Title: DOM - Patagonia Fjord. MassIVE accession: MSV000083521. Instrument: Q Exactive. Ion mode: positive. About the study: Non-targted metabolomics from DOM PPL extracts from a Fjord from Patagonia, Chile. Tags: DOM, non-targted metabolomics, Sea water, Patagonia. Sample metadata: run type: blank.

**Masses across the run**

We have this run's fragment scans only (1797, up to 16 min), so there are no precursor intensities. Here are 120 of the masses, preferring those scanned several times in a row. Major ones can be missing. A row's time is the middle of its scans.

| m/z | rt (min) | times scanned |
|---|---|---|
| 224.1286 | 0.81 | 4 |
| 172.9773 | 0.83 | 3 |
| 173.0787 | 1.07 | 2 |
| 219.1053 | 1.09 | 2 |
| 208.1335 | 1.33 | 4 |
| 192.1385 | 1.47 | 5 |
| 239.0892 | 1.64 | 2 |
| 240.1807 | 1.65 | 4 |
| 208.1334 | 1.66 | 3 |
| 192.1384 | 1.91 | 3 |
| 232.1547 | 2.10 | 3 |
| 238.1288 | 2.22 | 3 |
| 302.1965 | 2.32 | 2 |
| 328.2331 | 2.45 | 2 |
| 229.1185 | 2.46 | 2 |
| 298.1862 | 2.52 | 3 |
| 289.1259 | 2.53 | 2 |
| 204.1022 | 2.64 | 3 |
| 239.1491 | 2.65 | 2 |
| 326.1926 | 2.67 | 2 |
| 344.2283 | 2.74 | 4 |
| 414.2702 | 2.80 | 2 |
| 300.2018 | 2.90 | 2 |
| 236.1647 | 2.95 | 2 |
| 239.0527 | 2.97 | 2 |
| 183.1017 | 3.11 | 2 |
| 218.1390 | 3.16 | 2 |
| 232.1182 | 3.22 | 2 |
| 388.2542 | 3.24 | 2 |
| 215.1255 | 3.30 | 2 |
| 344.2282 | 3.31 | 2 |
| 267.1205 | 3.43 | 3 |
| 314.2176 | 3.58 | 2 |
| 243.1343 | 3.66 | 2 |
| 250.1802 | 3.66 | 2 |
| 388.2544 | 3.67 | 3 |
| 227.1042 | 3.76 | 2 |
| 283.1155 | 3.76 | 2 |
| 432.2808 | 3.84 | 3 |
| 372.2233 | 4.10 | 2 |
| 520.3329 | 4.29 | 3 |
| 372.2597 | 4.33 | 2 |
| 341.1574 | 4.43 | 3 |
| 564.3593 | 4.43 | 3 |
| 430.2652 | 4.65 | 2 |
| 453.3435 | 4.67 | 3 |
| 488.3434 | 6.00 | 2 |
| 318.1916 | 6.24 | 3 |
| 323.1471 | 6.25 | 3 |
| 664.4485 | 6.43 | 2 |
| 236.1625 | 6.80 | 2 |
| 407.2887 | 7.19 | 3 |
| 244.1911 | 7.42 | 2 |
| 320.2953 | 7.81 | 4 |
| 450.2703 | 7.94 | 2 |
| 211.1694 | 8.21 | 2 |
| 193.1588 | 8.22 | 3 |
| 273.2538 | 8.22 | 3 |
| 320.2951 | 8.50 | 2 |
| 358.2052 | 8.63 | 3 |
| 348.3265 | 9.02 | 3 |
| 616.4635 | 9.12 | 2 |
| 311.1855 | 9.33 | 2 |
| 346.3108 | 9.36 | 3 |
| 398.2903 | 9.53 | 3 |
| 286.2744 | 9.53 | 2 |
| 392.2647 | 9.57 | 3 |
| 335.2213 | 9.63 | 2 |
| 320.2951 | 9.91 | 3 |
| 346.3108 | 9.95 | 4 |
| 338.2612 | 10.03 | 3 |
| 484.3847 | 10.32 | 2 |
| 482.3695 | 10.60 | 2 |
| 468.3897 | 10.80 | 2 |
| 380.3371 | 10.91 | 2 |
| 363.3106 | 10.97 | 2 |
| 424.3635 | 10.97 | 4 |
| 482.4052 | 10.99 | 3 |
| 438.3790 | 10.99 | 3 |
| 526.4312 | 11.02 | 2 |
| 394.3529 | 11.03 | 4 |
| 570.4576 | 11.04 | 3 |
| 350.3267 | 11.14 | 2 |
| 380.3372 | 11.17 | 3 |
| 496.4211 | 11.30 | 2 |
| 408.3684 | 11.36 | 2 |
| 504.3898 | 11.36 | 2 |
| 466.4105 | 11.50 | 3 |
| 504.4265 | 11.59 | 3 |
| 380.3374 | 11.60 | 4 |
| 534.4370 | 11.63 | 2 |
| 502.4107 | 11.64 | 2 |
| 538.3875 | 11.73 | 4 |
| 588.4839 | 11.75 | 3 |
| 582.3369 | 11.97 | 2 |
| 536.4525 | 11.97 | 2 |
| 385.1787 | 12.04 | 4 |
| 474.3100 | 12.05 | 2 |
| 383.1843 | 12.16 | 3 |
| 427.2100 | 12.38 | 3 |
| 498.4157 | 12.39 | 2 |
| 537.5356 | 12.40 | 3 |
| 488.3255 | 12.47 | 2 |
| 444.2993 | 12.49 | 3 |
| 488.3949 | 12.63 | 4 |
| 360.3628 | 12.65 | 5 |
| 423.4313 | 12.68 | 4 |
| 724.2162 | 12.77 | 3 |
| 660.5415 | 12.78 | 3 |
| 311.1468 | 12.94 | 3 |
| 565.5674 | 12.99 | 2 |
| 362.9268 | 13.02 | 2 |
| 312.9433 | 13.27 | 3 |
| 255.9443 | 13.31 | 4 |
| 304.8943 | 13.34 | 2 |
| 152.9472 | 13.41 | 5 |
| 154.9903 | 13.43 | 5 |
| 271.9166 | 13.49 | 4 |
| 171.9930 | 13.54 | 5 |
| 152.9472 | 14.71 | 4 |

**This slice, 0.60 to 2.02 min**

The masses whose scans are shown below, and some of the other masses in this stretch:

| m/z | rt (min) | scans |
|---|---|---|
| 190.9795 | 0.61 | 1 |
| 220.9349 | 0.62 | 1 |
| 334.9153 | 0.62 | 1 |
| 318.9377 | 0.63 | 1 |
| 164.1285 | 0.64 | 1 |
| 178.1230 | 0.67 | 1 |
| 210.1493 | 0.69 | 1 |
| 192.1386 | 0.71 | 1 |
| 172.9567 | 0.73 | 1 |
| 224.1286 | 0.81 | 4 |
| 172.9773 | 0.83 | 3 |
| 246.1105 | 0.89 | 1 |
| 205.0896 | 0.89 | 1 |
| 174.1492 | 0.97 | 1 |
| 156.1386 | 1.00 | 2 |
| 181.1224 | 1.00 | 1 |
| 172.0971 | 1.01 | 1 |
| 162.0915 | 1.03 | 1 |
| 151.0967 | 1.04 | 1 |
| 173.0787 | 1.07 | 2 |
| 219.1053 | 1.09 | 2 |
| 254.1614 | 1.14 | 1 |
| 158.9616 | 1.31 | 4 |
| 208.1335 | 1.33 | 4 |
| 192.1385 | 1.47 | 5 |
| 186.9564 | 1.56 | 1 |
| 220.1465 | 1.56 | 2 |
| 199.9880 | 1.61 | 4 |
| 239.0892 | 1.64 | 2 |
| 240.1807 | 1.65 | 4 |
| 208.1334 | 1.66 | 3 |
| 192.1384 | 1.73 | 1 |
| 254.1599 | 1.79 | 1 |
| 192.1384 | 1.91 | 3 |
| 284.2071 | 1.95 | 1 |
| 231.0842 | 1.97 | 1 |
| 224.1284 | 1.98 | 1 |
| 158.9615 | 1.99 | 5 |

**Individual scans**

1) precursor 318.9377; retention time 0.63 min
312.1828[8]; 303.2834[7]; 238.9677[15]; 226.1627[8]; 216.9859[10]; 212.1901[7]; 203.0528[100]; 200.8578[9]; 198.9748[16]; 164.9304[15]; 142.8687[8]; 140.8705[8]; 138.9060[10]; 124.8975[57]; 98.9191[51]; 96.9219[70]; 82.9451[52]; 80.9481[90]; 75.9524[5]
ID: Likely inorganic or metal-containing ion.

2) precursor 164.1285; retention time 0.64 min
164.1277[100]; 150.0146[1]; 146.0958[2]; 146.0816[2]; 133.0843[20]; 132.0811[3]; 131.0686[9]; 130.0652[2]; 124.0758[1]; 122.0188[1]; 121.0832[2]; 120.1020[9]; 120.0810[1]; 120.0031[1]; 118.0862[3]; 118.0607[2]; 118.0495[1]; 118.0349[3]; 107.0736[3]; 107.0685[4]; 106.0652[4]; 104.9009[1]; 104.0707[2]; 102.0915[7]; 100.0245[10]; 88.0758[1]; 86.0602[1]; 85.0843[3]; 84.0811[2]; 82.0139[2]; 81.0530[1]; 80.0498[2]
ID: Best ion formula, uncertain: C7H18NO3+. The call may need more than this one scan.

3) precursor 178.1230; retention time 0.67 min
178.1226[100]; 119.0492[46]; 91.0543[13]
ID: Composition C11H16NO+; not identified further.
Peak formulas, by exact mass:
178.1226: C11H16NO+ (precursor)
119.0492: C8H7O+
91.0543: C7H7+

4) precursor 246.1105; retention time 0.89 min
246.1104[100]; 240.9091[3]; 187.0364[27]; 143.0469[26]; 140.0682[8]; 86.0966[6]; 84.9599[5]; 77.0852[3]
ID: Best ion formula, uncertain: C12H17NNaO3+.
Peak formulas, by exact mass:
246.1104: C12H17NNaO3+ (precursor)
187.0364: C9H8NaO3+
143.0469: C8H8NaO+
140.0682: C5H11NNaO2+
86.0966: C5H12N+

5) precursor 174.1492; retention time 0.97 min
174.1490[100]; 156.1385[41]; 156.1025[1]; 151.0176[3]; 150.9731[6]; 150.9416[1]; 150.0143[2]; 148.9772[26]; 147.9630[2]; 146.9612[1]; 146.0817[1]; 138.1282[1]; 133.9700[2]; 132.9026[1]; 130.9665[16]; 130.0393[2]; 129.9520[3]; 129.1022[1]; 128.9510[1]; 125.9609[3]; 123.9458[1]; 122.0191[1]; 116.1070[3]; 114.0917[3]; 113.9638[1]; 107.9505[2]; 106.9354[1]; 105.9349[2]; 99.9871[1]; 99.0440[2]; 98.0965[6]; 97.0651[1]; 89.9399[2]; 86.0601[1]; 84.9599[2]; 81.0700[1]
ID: C9H20NO2+; most likely C9H19NO2 as [M+H]+. No structure assigned.

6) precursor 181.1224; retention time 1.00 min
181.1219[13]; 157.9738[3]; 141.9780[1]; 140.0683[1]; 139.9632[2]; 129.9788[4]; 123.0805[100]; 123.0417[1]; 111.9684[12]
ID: C11H17O2+; most likely C11H16O2 as [M+H]+. No structure assigned. A better scan would help confirm this.
Possible structures for C11H16O2 [M+H]+ (probability):
3,4,4-trimethyl-5-(2-oxopropyl)cyclopent-2-en-1-one, CC(=O)CC1C(=O)C=C(C)C1(C)C (6%)
3-methyl-2-(3-oxobutyl)cyclohex-2-en-1-one, CC(=O)CCC1=C(C)CCCC1=O (5%)
other (89%)
Peak formulas, by exact mass:
181.1219: C11H17O2+ (precursor)
123.0805: C8H11O+

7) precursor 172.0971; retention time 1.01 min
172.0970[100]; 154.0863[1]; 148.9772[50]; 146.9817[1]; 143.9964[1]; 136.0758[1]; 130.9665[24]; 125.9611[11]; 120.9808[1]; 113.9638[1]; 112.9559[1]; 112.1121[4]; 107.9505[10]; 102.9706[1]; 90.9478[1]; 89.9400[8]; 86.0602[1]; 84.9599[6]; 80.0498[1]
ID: Best ion formula, uncertain: C8H14NO3+. The call may need more than this one scan.

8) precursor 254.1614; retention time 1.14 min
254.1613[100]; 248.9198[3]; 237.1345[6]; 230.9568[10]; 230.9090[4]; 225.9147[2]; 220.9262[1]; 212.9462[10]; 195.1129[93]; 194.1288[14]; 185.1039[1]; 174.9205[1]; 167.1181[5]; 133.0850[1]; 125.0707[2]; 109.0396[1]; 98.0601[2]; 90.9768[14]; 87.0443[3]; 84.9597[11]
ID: Tentatively Verpacamide A, NC(N)=NCCCC1NC(=O)C2CCCN2C1=O or a related isomer (C11H19N5O2, [M+H]+). Likely class: Carboxylic acids and derivatives.
Peak formulas, by exact mass:
254.1613: C11H20N5O2+ (precursor)
237.1345: C11H17N4O2+
195.1129: C10H15N2O2+
194.1288: C10H16N3O+
167.1181: C9H15N2O+

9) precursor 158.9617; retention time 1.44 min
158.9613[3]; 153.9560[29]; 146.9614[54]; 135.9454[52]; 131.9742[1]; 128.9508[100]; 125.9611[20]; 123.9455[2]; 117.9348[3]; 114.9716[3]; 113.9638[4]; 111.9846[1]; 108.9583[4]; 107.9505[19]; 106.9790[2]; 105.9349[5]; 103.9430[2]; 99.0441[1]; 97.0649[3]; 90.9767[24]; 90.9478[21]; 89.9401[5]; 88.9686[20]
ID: Likely salt cluster ion.

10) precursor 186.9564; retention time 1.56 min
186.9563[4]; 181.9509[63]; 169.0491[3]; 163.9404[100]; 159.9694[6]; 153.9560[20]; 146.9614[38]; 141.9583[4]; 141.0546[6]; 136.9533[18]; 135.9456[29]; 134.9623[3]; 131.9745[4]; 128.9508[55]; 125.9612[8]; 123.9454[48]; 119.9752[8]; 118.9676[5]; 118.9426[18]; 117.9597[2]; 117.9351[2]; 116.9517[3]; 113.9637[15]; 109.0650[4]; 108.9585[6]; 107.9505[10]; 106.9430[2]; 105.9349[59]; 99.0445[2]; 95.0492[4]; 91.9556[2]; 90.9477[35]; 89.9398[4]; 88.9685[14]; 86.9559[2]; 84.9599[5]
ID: Likely inorganic or metal-containing ion.

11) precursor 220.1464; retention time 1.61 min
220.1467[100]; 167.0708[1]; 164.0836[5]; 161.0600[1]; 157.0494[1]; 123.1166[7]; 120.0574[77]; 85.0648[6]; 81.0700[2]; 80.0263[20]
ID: C11H23ClNO+; most likely C11H22ClNO as [M+H]+. No structure assigned.
Possible structures for C11H22ClNO [M+H]+ (probability):
CC1(C)CC(O)CC(C)(C)N1CCCl (in silico) (18%)
other (82%)
Peak formulas, by exact mass:
220.1467: C11H23ClNO+ (precursor)
164.0836: C7H15ClNO+
123.1166: C9H15+
120.0574: C5H11ClN+
85.0648: C5H9O+
80.0263: C2H7ClN+

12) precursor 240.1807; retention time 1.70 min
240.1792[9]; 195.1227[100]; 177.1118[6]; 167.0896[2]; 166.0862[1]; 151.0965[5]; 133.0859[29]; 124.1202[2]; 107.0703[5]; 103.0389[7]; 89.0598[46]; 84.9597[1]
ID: [M+NH4]+ of C10H22O5, probably 3,6,9,12-Tetraoxatetradecan-1-ol, CCOCCOCCOCCOCCO.
Possible structures for C10H22O5 [M+NH4]+ (probability):
3,6,9,12-Tetraoxatetradecan-1-ol, CCOCCOCCOCCOCCO (73%)
other (27%)
Peak formulas, by exact mass:
240.1792: C10H26NO5+ (precursor)
195.1227: C8H19O5+
177.1118: C8H17O4+
151.0965: C6H15O4+ (piece *OCCOCCOCCO)
107.0703: C4H11O3+ (piece *OCCOCCO)
103.0389: C4H7O3+
89.0598: C4H9O2+

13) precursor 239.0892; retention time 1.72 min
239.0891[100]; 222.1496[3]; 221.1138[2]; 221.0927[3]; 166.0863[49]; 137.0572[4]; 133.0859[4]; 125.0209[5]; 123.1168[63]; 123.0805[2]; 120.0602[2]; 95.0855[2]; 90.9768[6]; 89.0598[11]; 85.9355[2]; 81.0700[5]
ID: Best ion formula, uncertain: C10H16NaO5+. The call may need more than this one scan.
Peak formulas, by exact mass:
239.0891: C10H16NaO5+ (precursor)
137.0572: C6H10NaO2+
133.0859: C6H13O3+
125.0209: C4H6NaO3+
89.0598: C4H9O2+
81.0700: C6H9+

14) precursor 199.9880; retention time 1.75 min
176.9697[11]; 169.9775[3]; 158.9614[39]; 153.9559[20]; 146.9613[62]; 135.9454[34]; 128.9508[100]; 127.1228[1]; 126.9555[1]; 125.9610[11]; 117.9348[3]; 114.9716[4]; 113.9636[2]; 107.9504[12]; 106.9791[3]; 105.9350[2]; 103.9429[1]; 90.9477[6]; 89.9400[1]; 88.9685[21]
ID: Likely inorganic or metal-containing ion.

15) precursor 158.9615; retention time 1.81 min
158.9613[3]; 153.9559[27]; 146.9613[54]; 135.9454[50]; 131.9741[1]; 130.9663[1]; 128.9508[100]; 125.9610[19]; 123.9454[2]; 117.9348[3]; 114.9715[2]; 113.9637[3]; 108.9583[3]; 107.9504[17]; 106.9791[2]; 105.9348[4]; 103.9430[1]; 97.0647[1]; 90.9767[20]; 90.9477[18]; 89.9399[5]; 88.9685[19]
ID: Likely salt cluster ion.

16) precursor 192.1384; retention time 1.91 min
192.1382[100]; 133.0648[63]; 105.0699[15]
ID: Composition C12H18NO+; not identified further.
Possible structures for C12H18NO [M]+ (probability):
trimethyl-[2-(4-methylphenyl)-2-oxoethyl]azanium, Cc1ccc(C(=O)C[N+](C)(C)C)cc1 (22%)
other (78%)
Peak formulas, by exact mass:
192.1382: C12H18NO+ (precursor)
133.0648: C9H9O+
105.0699: C8H9+

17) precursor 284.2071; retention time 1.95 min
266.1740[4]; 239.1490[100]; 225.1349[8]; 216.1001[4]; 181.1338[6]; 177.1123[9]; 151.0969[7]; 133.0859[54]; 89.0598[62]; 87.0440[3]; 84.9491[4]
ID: [M+NH4]+ of C12H26O6; best candidate, uncertain: 3,6,9,12,15-Pentaoxaheptadecan-1-ol, CCOCCOCCOCCOCCOCCO.
Possible structures for C12H26O6 [M+NH4]+ (probability):
3,6,9,12,15-Pentaoxaheptadecan-1-ol, CCOCCOCCOCCOCCOCCO (54%)
other (46%)
Peak formulas, by exact mass:
239.1490: C10H23O6+
151.0969: C6H15O4+
133.0859: C6H13O3+
89.0598: C4H9O2+

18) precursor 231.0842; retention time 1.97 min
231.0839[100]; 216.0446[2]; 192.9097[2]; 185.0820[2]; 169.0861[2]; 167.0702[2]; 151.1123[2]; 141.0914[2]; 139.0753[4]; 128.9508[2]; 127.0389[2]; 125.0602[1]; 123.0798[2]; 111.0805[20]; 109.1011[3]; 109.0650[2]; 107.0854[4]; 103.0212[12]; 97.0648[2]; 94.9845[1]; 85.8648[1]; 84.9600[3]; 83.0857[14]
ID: Best ion formula, uncertain: C8H16NaO6+. The call may need more than this one scan.
Peak formulas, by exact mass:
231.0839: C8H16NaO6+ (precursor)
139.0753: C8H11O2+
127.0389: C6H7O3+
125.0602: C7H9O2+
123.0798: C8H11O+
111.0805: C7H11O+
109.0650: C7H9O+
97.0648: C6H9O+
83.0857: C6H11+

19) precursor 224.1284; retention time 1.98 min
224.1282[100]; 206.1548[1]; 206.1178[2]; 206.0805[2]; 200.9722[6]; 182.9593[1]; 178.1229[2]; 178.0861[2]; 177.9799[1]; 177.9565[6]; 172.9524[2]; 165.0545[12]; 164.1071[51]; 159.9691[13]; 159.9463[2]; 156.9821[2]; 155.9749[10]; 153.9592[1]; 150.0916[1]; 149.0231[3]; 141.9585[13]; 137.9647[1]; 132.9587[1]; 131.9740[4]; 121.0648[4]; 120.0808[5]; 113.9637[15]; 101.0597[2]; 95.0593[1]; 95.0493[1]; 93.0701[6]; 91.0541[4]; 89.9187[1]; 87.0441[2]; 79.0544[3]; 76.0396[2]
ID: Best ion formula, uncertain: C12H18NO3+.
Peak formulas, by exact mass:
224.1282: C12H18NO3+ (precursor)
206.1178: C12H16NO2+
178.1229: C11H16NO+
165.0545: C9H9O3+
164.1071: C10H14NO+
121.0648: C8H9O+
120.0808: C8H10N+
101.0597: C5H9O2+
93.0701: C7H9+
91.0541: C7H7+
79.0544: C6H7+

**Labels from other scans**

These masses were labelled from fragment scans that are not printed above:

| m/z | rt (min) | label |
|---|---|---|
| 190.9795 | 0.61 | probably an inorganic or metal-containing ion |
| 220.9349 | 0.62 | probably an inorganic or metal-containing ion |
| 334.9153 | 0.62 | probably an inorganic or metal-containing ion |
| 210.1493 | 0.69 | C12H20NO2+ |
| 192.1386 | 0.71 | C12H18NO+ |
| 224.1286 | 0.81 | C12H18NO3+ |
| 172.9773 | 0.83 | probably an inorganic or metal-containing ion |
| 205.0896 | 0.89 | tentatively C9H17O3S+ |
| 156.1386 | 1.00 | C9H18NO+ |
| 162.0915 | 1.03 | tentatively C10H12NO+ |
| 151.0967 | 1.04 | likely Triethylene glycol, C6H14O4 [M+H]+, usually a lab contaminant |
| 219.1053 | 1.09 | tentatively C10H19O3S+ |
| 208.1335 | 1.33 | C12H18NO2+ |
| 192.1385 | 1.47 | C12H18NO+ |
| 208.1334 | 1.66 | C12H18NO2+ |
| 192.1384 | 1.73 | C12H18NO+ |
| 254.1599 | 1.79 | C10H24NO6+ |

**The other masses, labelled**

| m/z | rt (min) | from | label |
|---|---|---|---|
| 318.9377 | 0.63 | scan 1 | probably an inorganic or metal-containing ion |
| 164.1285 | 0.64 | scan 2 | tentatively C7H18NO3+ |
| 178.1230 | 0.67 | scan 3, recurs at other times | C11H16NO+ (perhaps background, or a peak's tail) |
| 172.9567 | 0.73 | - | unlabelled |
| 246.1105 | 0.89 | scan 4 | tentatively C12H17NNaO3+ |
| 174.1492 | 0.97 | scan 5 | probably C9H19NO2 [M+H]+ |
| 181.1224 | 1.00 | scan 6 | probably C11H16O2 [M+H]+ |
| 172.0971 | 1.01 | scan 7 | tentatively C8H14NO3+ |
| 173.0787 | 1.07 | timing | probably [M+Na]+ of the molecule that gives 151.0967 (likely Triethylene glycol), usually a lab contaminant |
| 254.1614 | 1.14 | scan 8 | tentatively Verpacamide A or an isomer, C11H19N5O2 [M+H]+ |
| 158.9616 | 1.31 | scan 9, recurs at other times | probably a salt cluster ion (perhaps background, or a peak's tail) |
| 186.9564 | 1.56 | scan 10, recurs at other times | probably an inorganic or metal-containing ion (perhaps background, or a peak's tail) |
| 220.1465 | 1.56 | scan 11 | probably C11H22ClNO [M+H]+ |
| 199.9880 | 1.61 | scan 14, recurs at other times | probably an inorganic or metal-containing ion (perhaps background, or a peak's tail) |
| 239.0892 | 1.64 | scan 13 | tentatively C10H16NaO5+ |
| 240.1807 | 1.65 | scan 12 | likely 3,6,9,12-Tetraoxatetradecan-1-ol, C10H22O5 [M+NH4]+, usually a lab contaminant |
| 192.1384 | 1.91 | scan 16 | C12H18NO+ |
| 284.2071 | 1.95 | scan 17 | tentatively 3,6,9,12,15-Pentaoxaheptadecan-1-ol, C12H26O6 [M+NH4]+, usually a lab contaminant |
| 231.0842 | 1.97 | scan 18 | tentatively C8H16NaO6+ |
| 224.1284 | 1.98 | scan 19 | tentatively C12H18NO3+ |
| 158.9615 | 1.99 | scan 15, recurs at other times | probably a salt cluster ion (perhaps background, or a peak's tail) |

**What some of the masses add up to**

- At 1.04 min, 2 masses probably come from one molecule, likely Triethylene glycol (C6H14O4), usually a lab contaminant: 151.0967 [M+H]+ and 173.0787 [M+Na]+.